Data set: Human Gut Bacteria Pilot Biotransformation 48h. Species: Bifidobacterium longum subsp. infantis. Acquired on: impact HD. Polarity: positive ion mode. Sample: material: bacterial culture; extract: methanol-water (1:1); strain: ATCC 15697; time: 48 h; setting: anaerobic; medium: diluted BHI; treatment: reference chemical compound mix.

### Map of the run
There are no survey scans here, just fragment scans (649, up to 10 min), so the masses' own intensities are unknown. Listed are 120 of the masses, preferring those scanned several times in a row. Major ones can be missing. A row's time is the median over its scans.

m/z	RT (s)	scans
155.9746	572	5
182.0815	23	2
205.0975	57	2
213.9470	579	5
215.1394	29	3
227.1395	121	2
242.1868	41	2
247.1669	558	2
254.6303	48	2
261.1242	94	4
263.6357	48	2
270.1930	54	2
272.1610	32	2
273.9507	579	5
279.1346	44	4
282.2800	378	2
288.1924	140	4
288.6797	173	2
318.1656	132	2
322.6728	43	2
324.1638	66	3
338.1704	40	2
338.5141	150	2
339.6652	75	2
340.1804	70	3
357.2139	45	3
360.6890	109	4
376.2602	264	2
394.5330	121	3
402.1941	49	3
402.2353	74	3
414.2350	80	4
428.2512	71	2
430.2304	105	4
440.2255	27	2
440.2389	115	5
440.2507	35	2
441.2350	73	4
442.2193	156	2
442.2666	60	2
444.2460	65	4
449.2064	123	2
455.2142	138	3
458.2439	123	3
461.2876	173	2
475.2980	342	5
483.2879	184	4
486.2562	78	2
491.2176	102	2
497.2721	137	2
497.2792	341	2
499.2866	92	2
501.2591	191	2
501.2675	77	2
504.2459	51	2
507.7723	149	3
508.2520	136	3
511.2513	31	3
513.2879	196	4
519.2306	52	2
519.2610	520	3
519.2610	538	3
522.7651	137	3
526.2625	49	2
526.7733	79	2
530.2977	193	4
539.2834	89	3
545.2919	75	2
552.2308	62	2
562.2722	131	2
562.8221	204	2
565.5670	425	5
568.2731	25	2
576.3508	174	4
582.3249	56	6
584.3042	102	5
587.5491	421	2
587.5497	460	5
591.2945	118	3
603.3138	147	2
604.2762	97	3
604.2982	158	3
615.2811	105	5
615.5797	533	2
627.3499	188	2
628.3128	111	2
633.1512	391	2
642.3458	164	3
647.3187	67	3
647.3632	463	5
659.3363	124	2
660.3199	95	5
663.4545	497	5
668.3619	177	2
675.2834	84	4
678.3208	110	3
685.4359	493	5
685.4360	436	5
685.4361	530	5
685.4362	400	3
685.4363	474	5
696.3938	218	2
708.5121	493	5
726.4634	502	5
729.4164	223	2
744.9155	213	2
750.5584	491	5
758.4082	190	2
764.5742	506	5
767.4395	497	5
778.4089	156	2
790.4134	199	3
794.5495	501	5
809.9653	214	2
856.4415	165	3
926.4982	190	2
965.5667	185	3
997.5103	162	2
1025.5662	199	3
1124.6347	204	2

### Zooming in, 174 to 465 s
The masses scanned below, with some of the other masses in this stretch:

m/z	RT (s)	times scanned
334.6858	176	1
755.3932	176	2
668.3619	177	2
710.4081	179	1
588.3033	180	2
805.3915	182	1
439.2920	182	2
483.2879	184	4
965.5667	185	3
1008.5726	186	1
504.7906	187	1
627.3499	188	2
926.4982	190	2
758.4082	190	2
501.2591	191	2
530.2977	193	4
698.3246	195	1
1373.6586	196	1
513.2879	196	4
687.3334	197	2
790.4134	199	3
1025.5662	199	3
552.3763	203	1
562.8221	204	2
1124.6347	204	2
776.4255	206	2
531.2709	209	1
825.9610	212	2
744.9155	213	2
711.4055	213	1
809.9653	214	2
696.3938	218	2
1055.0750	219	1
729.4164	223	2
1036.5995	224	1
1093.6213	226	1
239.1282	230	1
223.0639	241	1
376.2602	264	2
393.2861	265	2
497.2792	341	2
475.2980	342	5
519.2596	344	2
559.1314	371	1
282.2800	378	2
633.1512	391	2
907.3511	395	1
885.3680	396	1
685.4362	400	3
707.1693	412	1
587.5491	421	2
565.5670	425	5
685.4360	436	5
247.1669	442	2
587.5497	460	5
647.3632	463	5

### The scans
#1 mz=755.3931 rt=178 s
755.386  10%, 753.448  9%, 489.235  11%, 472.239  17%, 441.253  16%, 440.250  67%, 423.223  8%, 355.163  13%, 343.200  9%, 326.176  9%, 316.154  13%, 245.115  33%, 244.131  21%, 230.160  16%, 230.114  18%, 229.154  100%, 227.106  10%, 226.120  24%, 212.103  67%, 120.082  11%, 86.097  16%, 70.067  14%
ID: C33H55N8O12+; most likely C33H54N8O12 as [M+H]+. No structure assigned. A better scan would help confirm this.
Peak assignments: 472.239 = C19H38NO12+; 423.223 = C19H35O10+; 343.200 = C16H23N8O+; 326.176 = C20H24NO3+; 316.154 = C18H22NO4+; 245.115 = C11H13N6O+; 244.131 = C11H14N7+; 230.114 = C9H16N3O4+; 229.154 = C11H21N2O3+; 212.103 = C9H14N3O3+; 120.082 = C8H10N+; 86.097 = C5H12N+

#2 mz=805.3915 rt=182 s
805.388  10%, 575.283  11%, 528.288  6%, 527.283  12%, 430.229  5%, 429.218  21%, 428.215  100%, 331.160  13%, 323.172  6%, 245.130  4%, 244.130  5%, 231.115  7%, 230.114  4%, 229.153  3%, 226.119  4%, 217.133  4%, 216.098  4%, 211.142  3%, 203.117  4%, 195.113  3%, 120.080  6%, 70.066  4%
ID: Best ion formula, uncertain: C37H57N8O10S+.
Peak assignments: 805.388 = C37H57N8O10S+ precursor; 428.215 = C18H30N5O7+; 244.130 = C10H18N3O4+; 120.080 = C8H10N+

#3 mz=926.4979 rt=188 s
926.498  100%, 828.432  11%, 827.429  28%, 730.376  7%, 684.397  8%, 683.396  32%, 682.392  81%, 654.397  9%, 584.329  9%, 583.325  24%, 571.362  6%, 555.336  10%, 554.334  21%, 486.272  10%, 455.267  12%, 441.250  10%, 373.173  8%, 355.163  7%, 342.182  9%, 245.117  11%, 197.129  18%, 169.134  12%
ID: [M+H]+ of C45H67N9O12; a weak lead is CCC(C)C(NC(=O)C(Cc1ccccc1)NC(=O)C1CCCN1C(=O)C1CCCN1C(=O)C(N)C(C)C)C(=O)NC(CCC(N)=O)C(=O)N1CCCC1C(=O)NC(CCC(=O)O)C(=O)O or something close to it.
Peak assignments: 926.498 = C45H68N9O12+ precursor; 827.429 = C40H59N8O11+ (C5H9NO lost); 342.182 = C19H24N3O3+; 245.117 = C15H17O3+; 197.129 = C10H17N2O2+; 169.134 = C9H17N2O+

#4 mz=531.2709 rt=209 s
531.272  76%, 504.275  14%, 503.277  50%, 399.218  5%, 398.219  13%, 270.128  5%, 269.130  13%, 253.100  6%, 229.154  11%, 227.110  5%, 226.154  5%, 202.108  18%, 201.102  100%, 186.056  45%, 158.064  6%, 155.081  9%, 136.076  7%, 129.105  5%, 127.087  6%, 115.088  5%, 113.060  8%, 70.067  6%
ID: Neutral losses: CO to 503.277. By mass alone: 127.087 C6H11N2O+, 113.060 C6H9O2+. Formula: undetermined. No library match.

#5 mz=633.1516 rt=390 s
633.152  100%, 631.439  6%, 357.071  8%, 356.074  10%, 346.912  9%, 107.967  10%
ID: Reads as siloxane background ion. A better scan would help confirm this.

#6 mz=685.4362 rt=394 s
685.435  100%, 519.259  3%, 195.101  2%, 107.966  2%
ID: The ion is C42H63NaO4P+. This ion alone may not settle the call.

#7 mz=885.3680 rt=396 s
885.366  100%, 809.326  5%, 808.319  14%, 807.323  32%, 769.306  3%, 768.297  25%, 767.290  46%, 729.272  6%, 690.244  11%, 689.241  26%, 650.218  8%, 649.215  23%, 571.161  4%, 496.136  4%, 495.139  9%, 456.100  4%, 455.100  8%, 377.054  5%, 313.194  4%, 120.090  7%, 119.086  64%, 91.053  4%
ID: [M+H]+ of C53H58O8P2; best candidate, uncertain: CC(C)(c1ccccc1)c1ccc(OP2(=O)OCC3(CO2)COP(=O)(Oc2ccc(C(C)(C)c4ccccc4)cc2C(C)(C)c2ccccc2)OC3)c(C(C)(C)c2ccccc2)c1.
Peak assignments: 885.366 = C53H59O8P2+ precursor; 807.323 = C47H53O8P2+ (C6H6 lost); 769.306 = C44H51O8P2+; 768.297 = C44H50O8P2+•; 767.290 = C44H49O8P2+; 571.161 = C36H29O3P2+; 495.139 = C37H19O2+; 313.194 = C17H30O3P+; 119.086 = C9H11+
Ranked candidates for C53H58O8P2 [M+H]+: CC(C)(c1ccccc1)c1ccc(OP2(=O)OCC3(CO2)COP(=O)(Oc2ccc(C(C)(C)c4ccccc4)cc2C(C)(C)c2ccccc2)OC3)c(C(C)(C)c2ccccc2)c1, p=54%; not listed, p=46%

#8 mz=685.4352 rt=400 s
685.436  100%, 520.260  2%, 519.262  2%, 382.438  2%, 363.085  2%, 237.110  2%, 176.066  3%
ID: Best ion formula, uncertain: C42H63NaO4P+. This ion alone may not settle the call.

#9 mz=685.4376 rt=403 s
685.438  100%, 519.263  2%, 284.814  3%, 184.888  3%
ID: The ion is C42H63NaO4P+. This ion alone may not settle the call.

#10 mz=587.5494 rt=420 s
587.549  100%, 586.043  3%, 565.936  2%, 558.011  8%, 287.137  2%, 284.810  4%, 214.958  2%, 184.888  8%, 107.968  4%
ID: Reads as inorganic or metal-containing ion. A better scan would help confirm this.

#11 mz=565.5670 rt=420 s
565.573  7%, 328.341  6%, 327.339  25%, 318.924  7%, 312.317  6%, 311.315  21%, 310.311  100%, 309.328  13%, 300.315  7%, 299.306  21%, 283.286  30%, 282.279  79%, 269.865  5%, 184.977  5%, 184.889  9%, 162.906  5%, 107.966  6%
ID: Likely N-[2-(hexadecanoylamino)ethyl]octadecanamide, CCCCCCCCCCCCCCCCCC(=O)NCCNC(=O)CCCCCCCCCCCCCCC or a close isomer (C36H72N2O2, [M+H]+).
Peak assignments: 565.573 = C36H73N2O2+ precursor; 310.311 = C20H40NO+; 309.328 = C20H41N2+; 299.306 = C18H39N2O+; 282.279 = C18H36NO+

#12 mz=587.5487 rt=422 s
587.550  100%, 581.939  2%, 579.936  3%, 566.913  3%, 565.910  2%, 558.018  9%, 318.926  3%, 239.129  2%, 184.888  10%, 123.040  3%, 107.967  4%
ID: Elutes with scan 11, and the two masses fit one molecule, C36H72N2O2, as [M+H]+ there and [M+Na]+ here. The ion is then C36H72N2NaO2+.

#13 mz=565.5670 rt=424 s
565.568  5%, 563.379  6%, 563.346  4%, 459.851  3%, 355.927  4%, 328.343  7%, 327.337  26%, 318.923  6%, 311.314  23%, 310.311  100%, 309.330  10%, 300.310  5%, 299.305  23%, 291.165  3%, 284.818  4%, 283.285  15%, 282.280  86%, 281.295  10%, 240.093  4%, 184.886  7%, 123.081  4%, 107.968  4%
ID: Best ion formula, uncertain: C36H73N2O2+. This spectrum alone may not be enough to confirm it.
Peak assignments: 565.568 = C36H73N2O2+ precursor; 327.337 = C20H43N2O+; 310.311 = C20H40NO+; 282.280 = C18H36NO+; 281.295 = C18H37N2+; 123.081 = C8H11O+
Ranked candidates for C36H72N2O2 [M+H]+: N-[2-(hexadecanoylamino)ethyl]octadecanamide, CCCCCCCCCCCCCCCCCC(=O)NCCNC(=O)CCCCCCCCCCCCCCC, p=11%; CCCCCCCCCCCCCCCC(=O)NCCN(CC)C(=O)CCCCCCCCCCCCCCC (in silico), p=5%; not listed, p=84%

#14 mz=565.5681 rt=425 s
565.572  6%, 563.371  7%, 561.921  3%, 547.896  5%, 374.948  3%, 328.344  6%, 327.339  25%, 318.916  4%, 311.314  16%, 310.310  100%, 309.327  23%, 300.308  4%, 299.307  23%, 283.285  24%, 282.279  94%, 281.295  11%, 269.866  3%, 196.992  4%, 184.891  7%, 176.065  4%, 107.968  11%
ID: Likely N-[2-(hexadecanoylamino)ethyl]octadecanamide, CCCCCCCCCCCCCCCCCC(=O)NCCNC(=O)CCCCCCCCCCCCCCC or a close isomer (C36H72N2O2, [M+H]+).
Peak assignments: 565.572 = C36H73N2O2+ precursor; 310.310 = C20H40NO+; 309.327 = C20H41N2+; 299.307 = C18H39N2O+; 282.279 = C18H36NO+; 281.295 = C18H37N2+

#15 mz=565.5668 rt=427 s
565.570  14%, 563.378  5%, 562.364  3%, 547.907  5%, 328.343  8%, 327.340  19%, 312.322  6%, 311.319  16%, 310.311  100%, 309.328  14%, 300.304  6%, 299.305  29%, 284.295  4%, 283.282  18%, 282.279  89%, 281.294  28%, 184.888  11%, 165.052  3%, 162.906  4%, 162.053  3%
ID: Likely N-[2-(hexadecanoylamino)ethyl]octadecanamide, CCCCCCCCCCCCCCCCCC(=O)NCCNC(=O)CCCCCCCCCCCCCCC or a close isomer (C36H72N2O2, [M+H]+).
Peak assignments: 565.570 = C36H73N2O2+ precursor; 310.311 = C20H40NO+; 309.328 = C20H41N2+; 299.305 = C18H39N2O+; 284.295 = C18H38NO+; 282.279 = C18H36NO+

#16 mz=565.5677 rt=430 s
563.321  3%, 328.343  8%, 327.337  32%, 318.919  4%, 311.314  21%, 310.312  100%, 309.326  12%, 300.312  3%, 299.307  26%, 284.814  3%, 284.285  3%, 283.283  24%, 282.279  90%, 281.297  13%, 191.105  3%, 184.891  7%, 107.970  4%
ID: Likely N-[2-(hexadecanoylamino)ethyl]octadecanamide, CCCCCCCCCCCCCCCCCC(=O)NCCNC(=O)CCCCCCCCCCCCCCC or a close isomer (C36H72N2O2, [M+H]+).
Peak assignments: 327.337 = C20H43N2O+; 310.312 = C20H40NO+; 299.307 = C18H39N2O+; 282.279 = C18H36NO+

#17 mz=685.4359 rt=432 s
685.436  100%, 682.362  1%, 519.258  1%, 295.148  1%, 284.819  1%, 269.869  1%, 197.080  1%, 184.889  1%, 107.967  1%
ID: Reads as siloxane background ion. A better scan would help confirm this.

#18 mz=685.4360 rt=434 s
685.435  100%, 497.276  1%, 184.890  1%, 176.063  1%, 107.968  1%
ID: Reads as siloxane background ion. A better scan would help confirm this.

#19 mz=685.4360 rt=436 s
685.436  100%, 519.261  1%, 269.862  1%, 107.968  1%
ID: Reads as siloxane background ion. A better scan would help confirm this.

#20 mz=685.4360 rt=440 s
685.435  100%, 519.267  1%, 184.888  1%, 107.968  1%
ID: Reads as siloxane background ion. A better scan would help confirm this.

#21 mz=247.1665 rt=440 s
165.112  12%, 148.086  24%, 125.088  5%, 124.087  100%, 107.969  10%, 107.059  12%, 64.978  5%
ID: Best ion formula, uncertain: C12H19N6+. A better scan would help confirm this.
Peak assignments: 148.086 = C8H10N3+ (C4H9N3 lost); 124.087 = C6H10N3+

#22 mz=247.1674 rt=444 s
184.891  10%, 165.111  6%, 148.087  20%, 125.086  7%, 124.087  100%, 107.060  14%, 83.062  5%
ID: Best ion formula, uncertain: C12H19N6+.
Peak assignments: 148.087 = C8H10N3+ (C4H9N3 lost); 124.087 = C6H10N3+; 107.060 = C6H7N2+

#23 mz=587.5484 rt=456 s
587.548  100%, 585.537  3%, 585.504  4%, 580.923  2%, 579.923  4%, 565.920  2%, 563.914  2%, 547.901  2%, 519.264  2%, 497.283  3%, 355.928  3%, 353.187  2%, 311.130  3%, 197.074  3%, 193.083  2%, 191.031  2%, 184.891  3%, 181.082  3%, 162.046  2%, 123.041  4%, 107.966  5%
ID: Reads as inorganic or metal-containing ion. A better scan would help confirm this.

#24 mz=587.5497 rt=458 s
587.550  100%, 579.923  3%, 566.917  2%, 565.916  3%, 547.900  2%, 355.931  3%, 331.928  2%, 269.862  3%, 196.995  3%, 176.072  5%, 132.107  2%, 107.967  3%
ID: Reads as inorganic or metal-containing ion.

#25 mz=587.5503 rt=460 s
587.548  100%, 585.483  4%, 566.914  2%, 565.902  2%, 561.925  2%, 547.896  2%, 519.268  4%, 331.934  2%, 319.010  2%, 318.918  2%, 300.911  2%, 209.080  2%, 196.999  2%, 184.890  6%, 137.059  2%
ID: Reads as inorganic or metal-containing ion. A better scan would help confirm this.

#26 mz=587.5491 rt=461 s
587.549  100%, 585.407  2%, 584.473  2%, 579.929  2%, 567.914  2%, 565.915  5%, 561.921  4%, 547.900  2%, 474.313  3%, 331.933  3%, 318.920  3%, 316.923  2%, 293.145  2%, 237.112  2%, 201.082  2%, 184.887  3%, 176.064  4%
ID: Reads as inorganic or metal-containing ion. A better scan would help confirm this.

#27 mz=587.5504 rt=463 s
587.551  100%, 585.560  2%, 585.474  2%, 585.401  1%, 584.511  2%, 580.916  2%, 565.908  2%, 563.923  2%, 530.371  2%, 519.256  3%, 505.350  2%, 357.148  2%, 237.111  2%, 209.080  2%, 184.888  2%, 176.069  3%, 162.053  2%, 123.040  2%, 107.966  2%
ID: Reads as inorganic or metal-containing ion. A better scan would help confirm this.

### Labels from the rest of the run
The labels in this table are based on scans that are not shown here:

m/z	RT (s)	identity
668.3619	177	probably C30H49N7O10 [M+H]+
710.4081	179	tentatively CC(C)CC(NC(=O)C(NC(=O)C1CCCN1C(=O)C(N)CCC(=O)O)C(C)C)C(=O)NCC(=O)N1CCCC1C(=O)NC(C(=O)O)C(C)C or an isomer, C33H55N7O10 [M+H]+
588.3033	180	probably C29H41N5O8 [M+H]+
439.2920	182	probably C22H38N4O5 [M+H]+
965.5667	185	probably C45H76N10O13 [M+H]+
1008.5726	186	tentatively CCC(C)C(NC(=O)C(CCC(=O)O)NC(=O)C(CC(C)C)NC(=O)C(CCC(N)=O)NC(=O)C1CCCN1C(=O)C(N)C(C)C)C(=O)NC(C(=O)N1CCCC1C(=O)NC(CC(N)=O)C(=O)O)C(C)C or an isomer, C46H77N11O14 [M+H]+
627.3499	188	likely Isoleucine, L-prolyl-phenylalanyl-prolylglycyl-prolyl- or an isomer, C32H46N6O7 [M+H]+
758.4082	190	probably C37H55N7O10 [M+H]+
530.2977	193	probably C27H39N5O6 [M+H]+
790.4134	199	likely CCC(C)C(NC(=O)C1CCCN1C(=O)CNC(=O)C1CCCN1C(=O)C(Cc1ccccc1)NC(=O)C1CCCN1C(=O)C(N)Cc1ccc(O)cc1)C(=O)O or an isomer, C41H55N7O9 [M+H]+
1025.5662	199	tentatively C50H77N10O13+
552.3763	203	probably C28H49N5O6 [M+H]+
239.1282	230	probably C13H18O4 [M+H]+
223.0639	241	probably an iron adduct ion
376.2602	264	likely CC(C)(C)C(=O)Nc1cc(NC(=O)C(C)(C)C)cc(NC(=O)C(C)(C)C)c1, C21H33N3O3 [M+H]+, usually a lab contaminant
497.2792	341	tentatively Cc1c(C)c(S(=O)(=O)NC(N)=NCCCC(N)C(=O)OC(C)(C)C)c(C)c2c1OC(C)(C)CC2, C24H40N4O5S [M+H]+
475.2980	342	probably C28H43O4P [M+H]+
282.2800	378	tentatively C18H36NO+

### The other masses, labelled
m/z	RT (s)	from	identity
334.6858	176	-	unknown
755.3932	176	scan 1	probably C33H54N8O12 [M+H]+
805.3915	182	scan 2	tentatively C37H57N8O10S+
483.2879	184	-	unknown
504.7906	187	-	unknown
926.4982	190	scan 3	tentatively CCC(C)C(NC(=O)C(Cc1ccccc1)NC(=O)C1CCCN1C(=O)C1CCCN1C(=O)C(N)C(C)C)C(=O)NC(CCC(N)=O)C(=O)N1CCCC1C(=O)NC(CCC(=O)O)C(=O)O or an isomer, C45H67N9O12 [M+H]+
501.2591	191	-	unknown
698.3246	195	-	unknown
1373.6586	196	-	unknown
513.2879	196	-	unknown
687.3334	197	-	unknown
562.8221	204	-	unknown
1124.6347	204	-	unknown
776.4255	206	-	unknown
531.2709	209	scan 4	unknown
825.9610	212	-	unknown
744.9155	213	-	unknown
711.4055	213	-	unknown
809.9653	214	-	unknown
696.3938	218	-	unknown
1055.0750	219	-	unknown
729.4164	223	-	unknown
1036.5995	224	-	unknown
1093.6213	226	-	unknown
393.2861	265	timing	probably [M+NH4]+ of the molecule that gives 376.2602 (C21H33N3O3), usually a lab contaminant
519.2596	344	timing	probably [M+Na]+ of the molecule that gives 497.2792 (C24H40N4O5S)
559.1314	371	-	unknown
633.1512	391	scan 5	probably a siloxane background ion
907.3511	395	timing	probably [M+Na]+ of the molecule that gives 885.3680 (C53H58O8P2), usually a lab contaminant
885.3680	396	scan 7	tentatively CC(C)(c1ccccc1)c1ccc(OP2(=O)OCC3(CO2)COP(=O)(Oc2ccc(C(C)(C)c4ccccc4)cc2C(C)(C)c2ccccc2)OC3)c(C(C)(C)c2ccccc2)c1, C53H58O8P2 [M+H]+, usually a lab contaminant
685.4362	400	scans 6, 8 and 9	probably C42H63NaO4P+
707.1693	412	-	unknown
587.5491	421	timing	probably [M+Na]+ of the molecule that gives 565.5670 (likely N-[2-(hexadecanoylamino)ethyl]octadecanamide or an isomer), usually a lab contaminant
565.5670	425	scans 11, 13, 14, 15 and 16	likely N-[2-(hexadecanoylamino)ethyl]octadecanamide or an isomer, C36H72N2O2 [M+H]+, usually a lab contaminant
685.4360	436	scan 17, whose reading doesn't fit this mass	unknown
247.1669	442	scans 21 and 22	tentatively C12H19N6+
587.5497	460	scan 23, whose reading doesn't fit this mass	unknown
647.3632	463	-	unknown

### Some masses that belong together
- At 264 s, 2 masses probably come from one molecule, likely CC(C)(C)C(=O)Nc1cc(NC(=O)C(C)(C)C)cc(NC(=O)C(C)(C)C)c1 (C21H33N3O3), usually a lab contaminant: 376.2602 [M+H]+ and 393.2861 [M+NH4]+.
- At 341 s, 2 masses probably come from one molecule, tentatively Cc1c(C)c(S(=O)(=O)NC(N)=NCCCC(N)C(=O)OC(C)(C)C)c(C)c2c1OC(C)(C)CC2 (C24H40N4O5S): 497.2792 [M+H]+ and 519.2596 [M+Na]+.
- At 396 s, 2 masses probably come from one molecule, tentatively CC(C)(c1ccccc1)c1ccc(OP2(=O)OCC3(CO2)COP(=O)(Oc2ccc(C(C)(C)c4ccccc4)cc2C(C)(C)c2ccccc2)OC3)c(C(C)(C)c2ccccc2)c1 (C53H58O8P2), usually a lab contaminant: 885.3680 [M+H]+ and 907.3511 [M+Na]+.
- At 425 s, 2 masses probably come from one molecule, likely N-[2-(hexadecanoylamino)ethyl]octadecanamide or an isomer (C36H72N2O2), usually a lab contaminant: 565.5670 [M+H]+ and 587.5491 [M+Na]+.